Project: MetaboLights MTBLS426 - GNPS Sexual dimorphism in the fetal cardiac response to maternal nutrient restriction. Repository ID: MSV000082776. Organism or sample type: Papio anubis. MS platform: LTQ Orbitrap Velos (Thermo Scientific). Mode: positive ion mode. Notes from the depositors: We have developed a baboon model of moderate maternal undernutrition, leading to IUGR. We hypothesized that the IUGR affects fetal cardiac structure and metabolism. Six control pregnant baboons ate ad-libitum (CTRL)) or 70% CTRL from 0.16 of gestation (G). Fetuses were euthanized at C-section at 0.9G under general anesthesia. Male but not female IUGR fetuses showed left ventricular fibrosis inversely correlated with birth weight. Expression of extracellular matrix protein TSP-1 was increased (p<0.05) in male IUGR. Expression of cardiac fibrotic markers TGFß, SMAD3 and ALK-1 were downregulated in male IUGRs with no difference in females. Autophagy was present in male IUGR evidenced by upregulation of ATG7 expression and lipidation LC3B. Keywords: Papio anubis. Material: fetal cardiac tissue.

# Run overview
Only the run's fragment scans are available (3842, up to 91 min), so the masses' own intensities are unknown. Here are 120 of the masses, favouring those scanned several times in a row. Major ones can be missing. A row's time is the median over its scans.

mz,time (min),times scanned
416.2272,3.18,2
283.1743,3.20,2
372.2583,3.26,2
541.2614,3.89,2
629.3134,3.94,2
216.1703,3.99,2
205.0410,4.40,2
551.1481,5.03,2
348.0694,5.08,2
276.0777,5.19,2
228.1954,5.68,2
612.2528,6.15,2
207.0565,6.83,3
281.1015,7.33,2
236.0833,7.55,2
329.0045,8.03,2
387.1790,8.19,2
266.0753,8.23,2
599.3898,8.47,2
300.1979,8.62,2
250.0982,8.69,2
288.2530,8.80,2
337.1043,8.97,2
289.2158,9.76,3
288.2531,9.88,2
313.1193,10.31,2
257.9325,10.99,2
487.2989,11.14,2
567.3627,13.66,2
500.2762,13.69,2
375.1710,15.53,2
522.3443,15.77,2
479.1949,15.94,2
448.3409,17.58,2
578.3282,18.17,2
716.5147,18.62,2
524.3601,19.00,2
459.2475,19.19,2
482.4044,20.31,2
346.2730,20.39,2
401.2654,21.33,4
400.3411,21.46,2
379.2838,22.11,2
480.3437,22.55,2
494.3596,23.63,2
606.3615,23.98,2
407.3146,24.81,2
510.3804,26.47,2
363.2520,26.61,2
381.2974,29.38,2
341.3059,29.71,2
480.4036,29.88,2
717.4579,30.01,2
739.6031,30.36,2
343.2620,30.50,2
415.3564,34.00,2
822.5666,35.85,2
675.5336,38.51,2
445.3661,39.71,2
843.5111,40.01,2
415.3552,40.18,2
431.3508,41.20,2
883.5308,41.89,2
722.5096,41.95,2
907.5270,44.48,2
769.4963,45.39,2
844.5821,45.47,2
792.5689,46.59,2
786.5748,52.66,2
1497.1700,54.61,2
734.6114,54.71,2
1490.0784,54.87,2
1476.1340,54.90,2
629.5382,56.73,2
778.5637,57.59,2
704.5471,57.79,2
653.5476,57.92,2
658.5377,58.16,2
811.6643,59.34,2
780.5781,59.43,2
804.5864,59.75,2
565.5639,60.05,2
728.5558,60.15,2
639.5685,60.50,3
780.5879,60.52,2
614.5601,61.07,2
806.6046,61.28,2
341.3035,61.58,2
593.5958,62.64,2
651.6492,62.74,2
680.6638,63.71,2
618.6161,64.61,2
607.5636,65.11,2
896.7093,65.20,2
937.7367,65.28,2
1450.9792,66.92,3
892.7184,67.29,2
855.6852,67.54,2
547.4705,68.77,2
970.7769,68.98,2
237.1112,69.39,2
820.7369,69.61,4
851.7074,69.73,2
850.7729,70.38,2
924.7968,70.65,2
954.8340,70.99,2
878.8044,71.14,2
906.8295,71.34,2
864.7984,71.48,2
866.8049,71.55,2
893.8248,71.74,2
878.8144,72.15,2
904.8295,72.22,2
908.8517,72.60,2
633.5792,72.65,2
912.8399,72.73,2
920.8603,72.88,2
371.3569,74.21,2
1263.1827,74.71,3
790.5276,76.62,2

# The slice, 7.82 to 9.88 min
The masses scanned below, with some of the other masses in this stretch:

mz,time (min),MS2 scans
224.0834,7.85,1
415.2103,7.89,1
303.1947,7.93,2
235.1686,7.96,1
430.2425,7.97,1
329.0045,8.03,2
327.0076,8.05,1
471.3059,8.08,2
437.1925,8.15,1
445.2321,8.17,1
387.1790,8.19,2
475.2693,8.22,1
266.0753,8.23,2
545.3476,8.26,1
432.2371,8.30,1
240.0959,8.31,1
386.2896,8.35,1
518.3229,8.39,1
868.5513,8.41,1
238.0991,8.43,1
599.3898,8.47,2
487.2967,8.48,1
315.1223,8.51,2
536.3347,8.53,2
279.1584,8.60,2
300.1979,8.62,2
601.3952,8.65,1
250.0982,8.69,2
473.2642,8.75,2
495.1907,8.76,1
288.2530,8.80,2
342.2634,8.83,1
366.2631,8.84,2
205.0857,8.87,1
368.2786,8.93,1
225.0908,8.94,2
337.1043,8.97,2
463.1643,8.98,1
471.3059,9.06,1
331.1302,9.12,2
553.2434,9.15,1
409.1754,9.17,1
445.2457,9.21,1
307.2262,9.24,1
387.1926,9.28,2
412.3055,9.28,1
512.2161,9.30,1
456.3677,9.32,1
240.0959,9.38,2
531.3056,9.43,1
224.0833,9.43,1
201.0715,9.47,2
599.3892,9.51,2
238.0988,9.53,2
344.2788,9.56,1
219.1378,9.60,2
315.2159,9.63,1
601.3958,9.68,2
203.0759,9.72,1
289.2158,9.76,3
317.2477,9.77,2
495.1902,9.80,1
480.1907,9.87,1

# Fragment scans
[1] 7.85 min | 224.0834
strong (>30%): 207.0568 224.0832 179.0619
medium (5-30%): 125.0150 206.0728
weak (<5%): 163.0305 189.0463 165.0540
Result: Ion formula C12H15ClNO+; adduct and structure open. (p = 1.00)

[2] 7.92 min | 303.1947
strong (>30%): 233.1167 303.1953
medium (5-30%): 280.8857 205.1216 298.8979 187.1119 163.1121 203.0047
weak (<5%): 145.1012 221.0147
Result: Tentative composition C19H27O3+. (p = 0.85)

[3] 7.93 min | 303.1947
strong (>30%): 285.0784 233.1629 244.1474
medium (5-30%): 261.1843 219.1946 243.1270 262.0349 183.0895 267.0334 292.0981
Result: Mass differences fit C2H2O to 261.1843. Tentative composition C19H27O3+. A better scan would help confirm this. Some main peaks are unassigned, so the spectrum may be mixed.

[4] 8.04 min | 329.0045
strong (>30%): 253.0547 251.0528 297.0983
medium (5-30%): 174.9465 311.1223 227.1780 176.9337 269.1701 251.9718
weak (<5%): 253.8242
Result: Tentative composition C9H19Cl3O4P+. What was isolated is the M+2 isotope of that ion.

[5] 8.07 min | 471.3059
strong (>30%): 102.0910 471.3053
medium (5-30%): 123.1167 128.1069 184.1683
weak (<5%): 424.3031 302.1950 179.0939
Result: Likely formula C24H42N2O7 ([M+H]+, ion C24H43N2O7+). (p = 0.78)

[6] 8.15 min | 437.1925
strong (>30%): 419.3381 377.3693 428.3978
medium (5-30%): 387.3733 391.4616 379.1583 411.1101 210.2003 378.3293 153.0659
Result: Tentative composition C24H30NaO6+. A better scan would help confirm this. Some main peaks are unassigned, so the spectrum may be mixed.

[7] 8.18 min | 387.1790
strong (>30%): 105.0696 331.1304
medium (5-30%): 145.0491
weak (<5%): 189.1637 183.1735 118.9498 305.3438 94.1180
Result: Likely formula C22H26O6 ([M+H]+, ion C22H27O6+). A better scan would help confirm this. (p = 0.73).
Candidates for C22H26O6 [M+H]+, with the chance of each:
  Cc1ccc(C2OC3COC(c4ccc(C)cc4)OC3C(C(O)CO)O2)cc1 0.41
  not listed 0.59

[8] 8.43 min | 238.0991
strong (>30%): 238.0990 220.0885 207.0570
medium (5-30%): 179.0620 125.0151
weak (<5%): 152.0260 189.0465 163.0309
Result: Neutral formula C13H16ClNO ([M+H]+); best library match Ketamine, SMILES CNC1(c2ccccc2Cl)CCCCC1=O. Regioisomers cannot be ruled out by MS2.

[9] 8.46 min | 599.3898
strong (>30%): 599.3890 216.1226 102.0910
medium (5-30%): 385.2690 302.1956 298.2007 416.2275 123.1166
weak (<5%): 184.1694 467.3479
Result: Small ions: 123.1166 C9H15+. Formula candidates: C31H55N2O9+, score 0.18.

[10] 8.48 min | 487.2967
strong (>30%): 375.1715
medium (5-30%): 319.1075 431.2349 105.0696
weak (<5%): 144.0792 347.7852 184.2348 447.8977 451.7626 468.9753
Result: Mass differences fit C4H8 to 431.2349. Likely formula C29H43O4P ([M+H]+, ion C29H44O4P+). (p = 0.89). Class: Organic phosphoric acids and derivatives.
Candidates for C29H43O4P [M+H]+, with the chance of each:
  CC(C)(C)c1cc2c(c(C(C)(C)C)c1)OP(=O)(O)Oc1c(cc(C(C)(C)C)cc1C(C)(C)C)C2 0.31
  CC(C)(C)c1ccc2c(C(C)(C)C)c1Cc1c(C(C)(C)C)ccc(c1C(C)(C)C)OP(=O)(O)O2 0.04
  COP1(=O)Oc2c(cc(C(C)(C)C)cc2C(C)(C)C)-c2cc(C(C)(C)C)cc(C(C)(C)C)c2O1 0.04
  CC(C)(C)c1cc2c(c(C(C)(C)C)c1)Cc1c(cc(C(C)(C)C)cc1C(C)(C)C)OP(=O)(O)O2 0.04
  not listed 0.57

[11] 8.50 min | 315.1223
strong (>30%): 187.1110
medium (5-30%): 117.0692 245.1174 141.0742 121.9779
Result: Formula candidates: C18H19O5+, score 0.77. Top candidate: [M+H]+ of C18H18O5. Under C18H19O5+: peaks explained: 245.1174 C15H17O3+, 187.1110 C13H15O+, 117.0692 C9H9+.

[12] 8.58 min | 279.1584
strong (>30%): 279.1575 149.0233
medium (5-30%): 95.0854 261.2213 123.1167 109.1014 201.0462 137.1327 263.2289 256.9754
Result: Likely formula C16H22O4 ([M+H]+, ion C16H23O4+). (p = 0.94) Class: Benzene and substituted derivatives.

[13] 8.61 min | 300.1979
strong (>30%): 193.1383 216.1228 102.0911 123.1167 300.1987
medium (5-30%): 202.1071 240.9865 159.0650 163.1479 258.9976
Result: Small ions: 163.1479 C12H19+, 123.1167 C9H15+.

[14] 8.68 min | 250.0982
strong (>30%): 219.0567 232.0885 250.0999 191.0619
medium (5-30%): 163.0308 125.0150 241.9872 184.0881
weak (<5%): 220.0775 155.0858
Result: Likely formula C14H16ClNO ([M+H]+, ion C14H17ClNO+). (p = 0.93) Class: Benzene and substituted derivatives.

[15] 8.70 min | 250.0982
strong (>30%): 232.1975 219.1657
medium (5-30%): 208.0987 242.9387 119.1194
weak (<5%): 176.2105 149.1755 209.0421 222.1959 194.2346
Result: Ion formula C14H17ClNO+; adduct and structure open. A better scan would help confirm this. Some main peaks are unassigned, so the spectrum may be mixed.

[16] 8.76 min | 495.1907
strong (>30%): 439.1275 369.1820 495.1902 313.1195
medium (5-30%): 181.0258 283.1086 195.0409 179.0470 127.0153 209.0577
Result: Mass differences fit C4H8 to 439.1275. Formula candidates: C21H37O9P2+, score 0.29.

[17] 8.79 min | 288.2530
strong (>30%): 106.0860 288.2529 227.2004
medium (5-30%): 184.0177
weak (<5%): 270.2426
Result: Likely Lauryl diethanolamide, CCCCCCCCCCCC(=O)N(CCO)CCO or a close isomer (C16H33NO3, [M+H]+). (p = 0.83). Class: Fatty Acyls.
Candidates for C16H33NO3 [M+H]+, with the chance of each:
  Lauryl diethanolamide, CCCCCCCCCCCC(=O)N(CCO)CCO 0.43
  not listed 0.57

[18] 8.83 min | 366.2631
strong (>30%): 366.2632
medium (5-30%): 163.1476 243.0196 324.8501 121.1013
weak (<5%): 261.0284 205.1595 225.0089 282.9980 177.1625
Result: Tentative composition C21H36NO4+.

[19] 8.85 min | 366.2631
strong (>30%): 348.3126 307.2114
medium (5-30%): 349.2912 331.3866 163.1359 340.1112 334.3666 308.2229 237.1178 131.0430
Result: Unknown.

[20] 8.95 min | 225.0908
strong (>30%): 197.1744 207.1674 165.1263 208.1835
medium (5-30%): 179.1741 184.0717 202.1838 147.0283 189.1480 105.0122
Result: Ion formula C15H13O2+; adduct and structure open. A better scan would help confirm this. Some main peaks are unassigned, so the spectrum may be mixed.

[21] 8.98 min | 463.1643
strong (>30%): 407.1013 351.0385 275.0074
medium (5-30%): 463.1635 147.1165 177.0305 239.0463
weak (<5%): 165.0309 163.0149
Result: Mass differences fit C4H8 to 407.1013. Small ions: 147.1165 C11H15+. Formula candidates: C24H28N2NaO4S+, score 0.09.

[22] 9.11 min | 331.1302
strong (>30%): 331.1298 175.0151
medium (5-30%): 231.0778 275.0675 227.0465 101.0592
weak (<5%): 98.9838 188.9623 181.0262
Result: Mass differences fit C4H8 to 275.0675. Assigned ions: 231.0778 C10H16O4P+, 175.0151 C6H8O4P+. Tentative composition C15H24O6P+. (p = 0.50).
Candidates for C15H23O6P [M+H]+, with the chance of each:
  CCCCOP(=O)(OCC1(CO)COC1)Oc1ccccc1 (in silico) 0.15
  not listed 0.85

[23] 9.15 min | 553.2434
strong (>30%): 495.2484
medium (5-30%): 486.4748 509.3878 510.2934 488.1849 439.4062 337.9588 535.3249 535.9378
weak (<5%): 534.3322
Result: Tentatively Naldemedine, CC(C)(NC(=O)C1=C(O)C2Oc3c(O)ccc4c3C23CCN(CC2CC2)C(C4)C3(O)C1)c1nc(-c2ccccc2)no1 (C32H34N4O6, [M+H-H2O]+). (p = 0.56).
Candidates for C32H34N4O6 [M+H-H2O]+, with the chance of each:
  Naldemedine, CC(C)(NC(=O)C1=C(O)C2Oc3c(O)ccc4c3C23CCN(CC2CC2)C(C4)C3(O)C1)c1nc(-c2ccccc2)no1 0.56
  not listed 0.44

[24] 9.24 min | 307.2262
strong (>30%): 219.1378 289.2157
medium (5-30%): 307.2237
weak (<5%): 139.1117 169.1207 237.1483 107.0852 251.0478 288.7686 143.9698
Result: Mass differences fit H2O to 289.2157. Tentatively Oxandrolone, CC12COC(=O)CC1CCC1C2CCC2(C)C1CCC2(C)O (C19H30O3, [M+H]+). (p = 0.64).
Candidates for C19H30O3 [M+H]+, with the chance of each:
  Oxandrolone, CC12COC(=O)CC1CCC1C2CCC2(C)C1CCC2(C)O 0.64
  not listed 0.36

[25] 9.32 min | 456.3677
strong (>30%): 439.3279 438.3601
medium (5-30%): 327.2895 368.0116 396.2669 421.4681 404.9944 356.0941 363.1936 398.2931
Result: Unknown.

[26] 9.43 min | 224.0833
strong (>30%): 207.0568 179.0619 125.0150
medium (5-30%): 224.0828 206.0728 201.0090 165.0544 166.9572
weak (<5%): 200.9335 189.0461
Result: Fragments: 207.0568 C12H12ClO+, 206.0728 C12H13ClN+, 179.0619 C11H12Cl+, 125.0150 C7H6Cl+. [M+H]+ of C12H14ClNO: Norketamine, NC1(c2ccccc2Cl)CCCCC1=O, or an isomer much like it. (p = 0.97). Class: Benzene and substituted derivatives.
Candidates for C12H14ClNO [M+H]+, with the chance of each:
  Norketamine, NC1(c2ccccc2Cl)CCCCC1=O 0.49
  not listed 0.51

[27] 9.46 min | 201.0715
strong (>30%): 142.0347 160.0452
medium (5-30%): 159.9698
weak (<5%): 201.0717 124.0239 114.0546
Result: Likely magnesium adduct ion: MgC6H13N2O4+. (p = 0.81)

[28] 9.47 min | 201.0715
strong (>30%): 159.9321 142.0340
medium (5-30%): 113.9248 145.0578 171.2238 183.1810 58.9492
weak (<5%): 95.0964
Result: Likely magnesium adduct ion: MgC6H13N2O4+. A better scan would help confirm this. (p = 0.79)

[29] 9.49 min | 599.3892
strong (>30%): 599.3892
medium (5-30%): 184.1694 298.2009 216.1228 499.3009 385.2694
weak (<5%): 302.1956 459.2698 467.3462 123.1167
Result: Formula candidates: C31H55N2O9+, score 0.32.

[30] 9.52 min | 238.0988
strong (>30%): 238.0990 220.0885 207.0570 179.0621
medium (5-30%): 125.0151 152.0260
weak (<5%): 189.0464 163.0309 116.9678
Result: Assigned ions: 220.0885 C13H15ClN+, 207.0570 C12H12ClO+, 179.0621 C11H12Cl+, 125.0151 C7H6Cl+. [M+H]+, C13H16ClNO, c1cccc(C2(NC)CCCCC2=O)c1Cl, Ketamine [level 2]

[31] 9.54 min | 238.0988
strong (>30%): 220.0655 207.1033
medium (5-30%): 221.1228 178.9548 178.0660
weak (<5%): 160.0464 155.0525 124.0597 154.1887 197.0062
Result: Ion formula C13H17ClNO+; adduct and structure open. A better scan would help confirm this. (p = 0.98)

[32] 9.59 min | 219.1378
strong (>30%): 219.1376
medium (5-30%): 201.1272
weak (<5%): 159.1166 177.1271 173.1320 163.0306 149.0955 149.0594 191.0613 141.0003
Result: Fragment formulas: 201.1272 C14H17O+, 159.1166 C12H15+. Ion formula C14H19O2+; adduct and structure open. (p = 1.00)

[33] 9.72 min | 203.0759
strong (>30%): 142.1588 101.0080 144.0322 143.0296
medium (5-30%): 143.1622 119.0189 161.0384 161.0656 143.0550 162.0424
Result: Mass differences fit C2H2O to 161.0656, C2H4O2 to 143.0550.

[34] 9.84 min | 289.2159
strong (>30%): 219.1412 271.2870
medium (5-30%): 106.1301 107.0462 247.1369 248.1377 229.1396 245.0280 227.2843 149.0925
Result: Tentative composition C19H29O2+. A better scan would help confirm this. Some main peaks are unassigned, so the spectrum may be mixed.

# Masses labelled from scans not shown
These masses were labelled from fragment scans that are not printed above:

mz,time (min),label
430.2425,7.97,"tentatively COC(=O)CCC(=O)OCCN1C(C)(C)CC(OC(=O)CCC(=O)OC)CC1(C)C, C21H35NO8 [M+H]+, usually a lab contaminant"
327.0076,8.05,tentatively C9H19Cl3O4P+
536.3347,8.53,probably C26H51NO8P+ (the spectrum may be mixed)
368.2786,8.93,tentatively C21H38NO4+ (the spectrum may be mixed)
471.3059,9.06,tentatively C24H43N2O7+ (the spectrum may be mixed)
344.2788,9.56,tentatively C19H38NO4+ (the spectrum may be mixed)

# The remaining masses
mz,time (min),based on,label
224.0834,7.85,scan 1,C12H15ClNO+
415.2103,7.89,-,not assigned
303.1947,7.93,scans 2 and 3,tentatively C19H27O3+
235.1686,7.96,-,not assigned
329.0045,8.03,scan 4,perhaps an isotope peak of C9H19Cl3O4P+
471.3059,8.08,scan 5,probably C24H42N2O7 [M+H]+
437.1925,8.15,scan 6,tentatively C24H30NaO6+ (the spectrum may be mixed)
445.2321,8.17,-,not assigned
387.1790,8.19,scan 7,probably C22H26O6 [M+H]+
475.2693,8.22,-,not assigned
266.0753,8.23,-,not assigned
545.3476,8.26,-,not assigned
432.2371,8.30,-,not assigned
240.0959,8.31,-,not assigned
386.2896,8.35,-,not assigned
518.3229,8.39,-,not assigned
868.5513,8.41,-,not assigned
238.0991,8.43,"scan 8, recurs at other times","putatively Ketamine, C13H16ClNO [M+H]+ (perhaps background, or a peak's tail)"
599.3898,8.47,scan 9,not assigned
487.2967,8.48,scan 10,probably C29H43O4P [M+H]+
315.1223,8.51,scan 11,not assigned
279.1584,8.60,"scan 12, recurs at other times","probably C16H22O4 [M+H]+ (perhaps background, or a peak's tail)"
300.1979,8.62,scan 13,not assigned
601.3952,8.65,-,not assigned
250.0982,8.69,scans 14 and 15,probably C14H16ClNO [M+H]+
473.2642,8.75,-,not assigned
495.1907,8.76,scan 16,not assigned
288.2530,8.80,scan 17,"likely Lauryl diethanolamide or an isomer, C16H33NO3 [M+H]+, usually a lab contaminant"
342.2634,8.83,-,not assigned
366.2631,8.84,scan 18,tentatively C21H36NO4+
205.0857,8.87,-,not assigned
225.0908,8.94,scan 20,probably C15H13O2+ (the spectrum may be mixed)
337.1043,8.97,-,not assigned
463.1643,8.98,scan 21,not assigned
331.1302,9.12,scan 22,tentatively C15H24O6P+
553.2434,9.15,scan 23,"tentatively Naldemedine, C32H34N4O6 [M+H-H2O]+"
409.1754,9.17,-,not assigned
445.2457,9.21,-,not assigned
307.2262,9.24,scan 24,"tentatively Oxandrolone, C19H30O3 [M+H]+"
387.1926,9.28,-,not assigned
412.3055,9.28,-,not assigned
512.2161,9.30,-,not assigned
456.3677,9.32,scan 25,not assigned
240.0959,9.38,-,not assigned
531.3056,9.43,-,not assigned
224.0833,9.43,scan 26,"Norketamine or an isomer, C12H14ClNO [M+H]+"
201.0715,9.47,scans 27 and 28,probably a magnesium adduct ion
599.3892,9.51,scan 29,not assigned
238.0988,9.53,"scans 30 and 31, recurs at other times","putatively Ketamine, C13H16ClNO [M+H]+ (perhaps background, or a peak's tail)"
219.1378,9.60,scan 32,C14H19O2+
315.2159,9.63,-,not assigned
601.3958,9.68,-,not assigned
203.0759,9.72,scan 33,not assigned
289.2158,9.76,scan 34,tentatively C19H29O2+ (the spectrum may be mixed)
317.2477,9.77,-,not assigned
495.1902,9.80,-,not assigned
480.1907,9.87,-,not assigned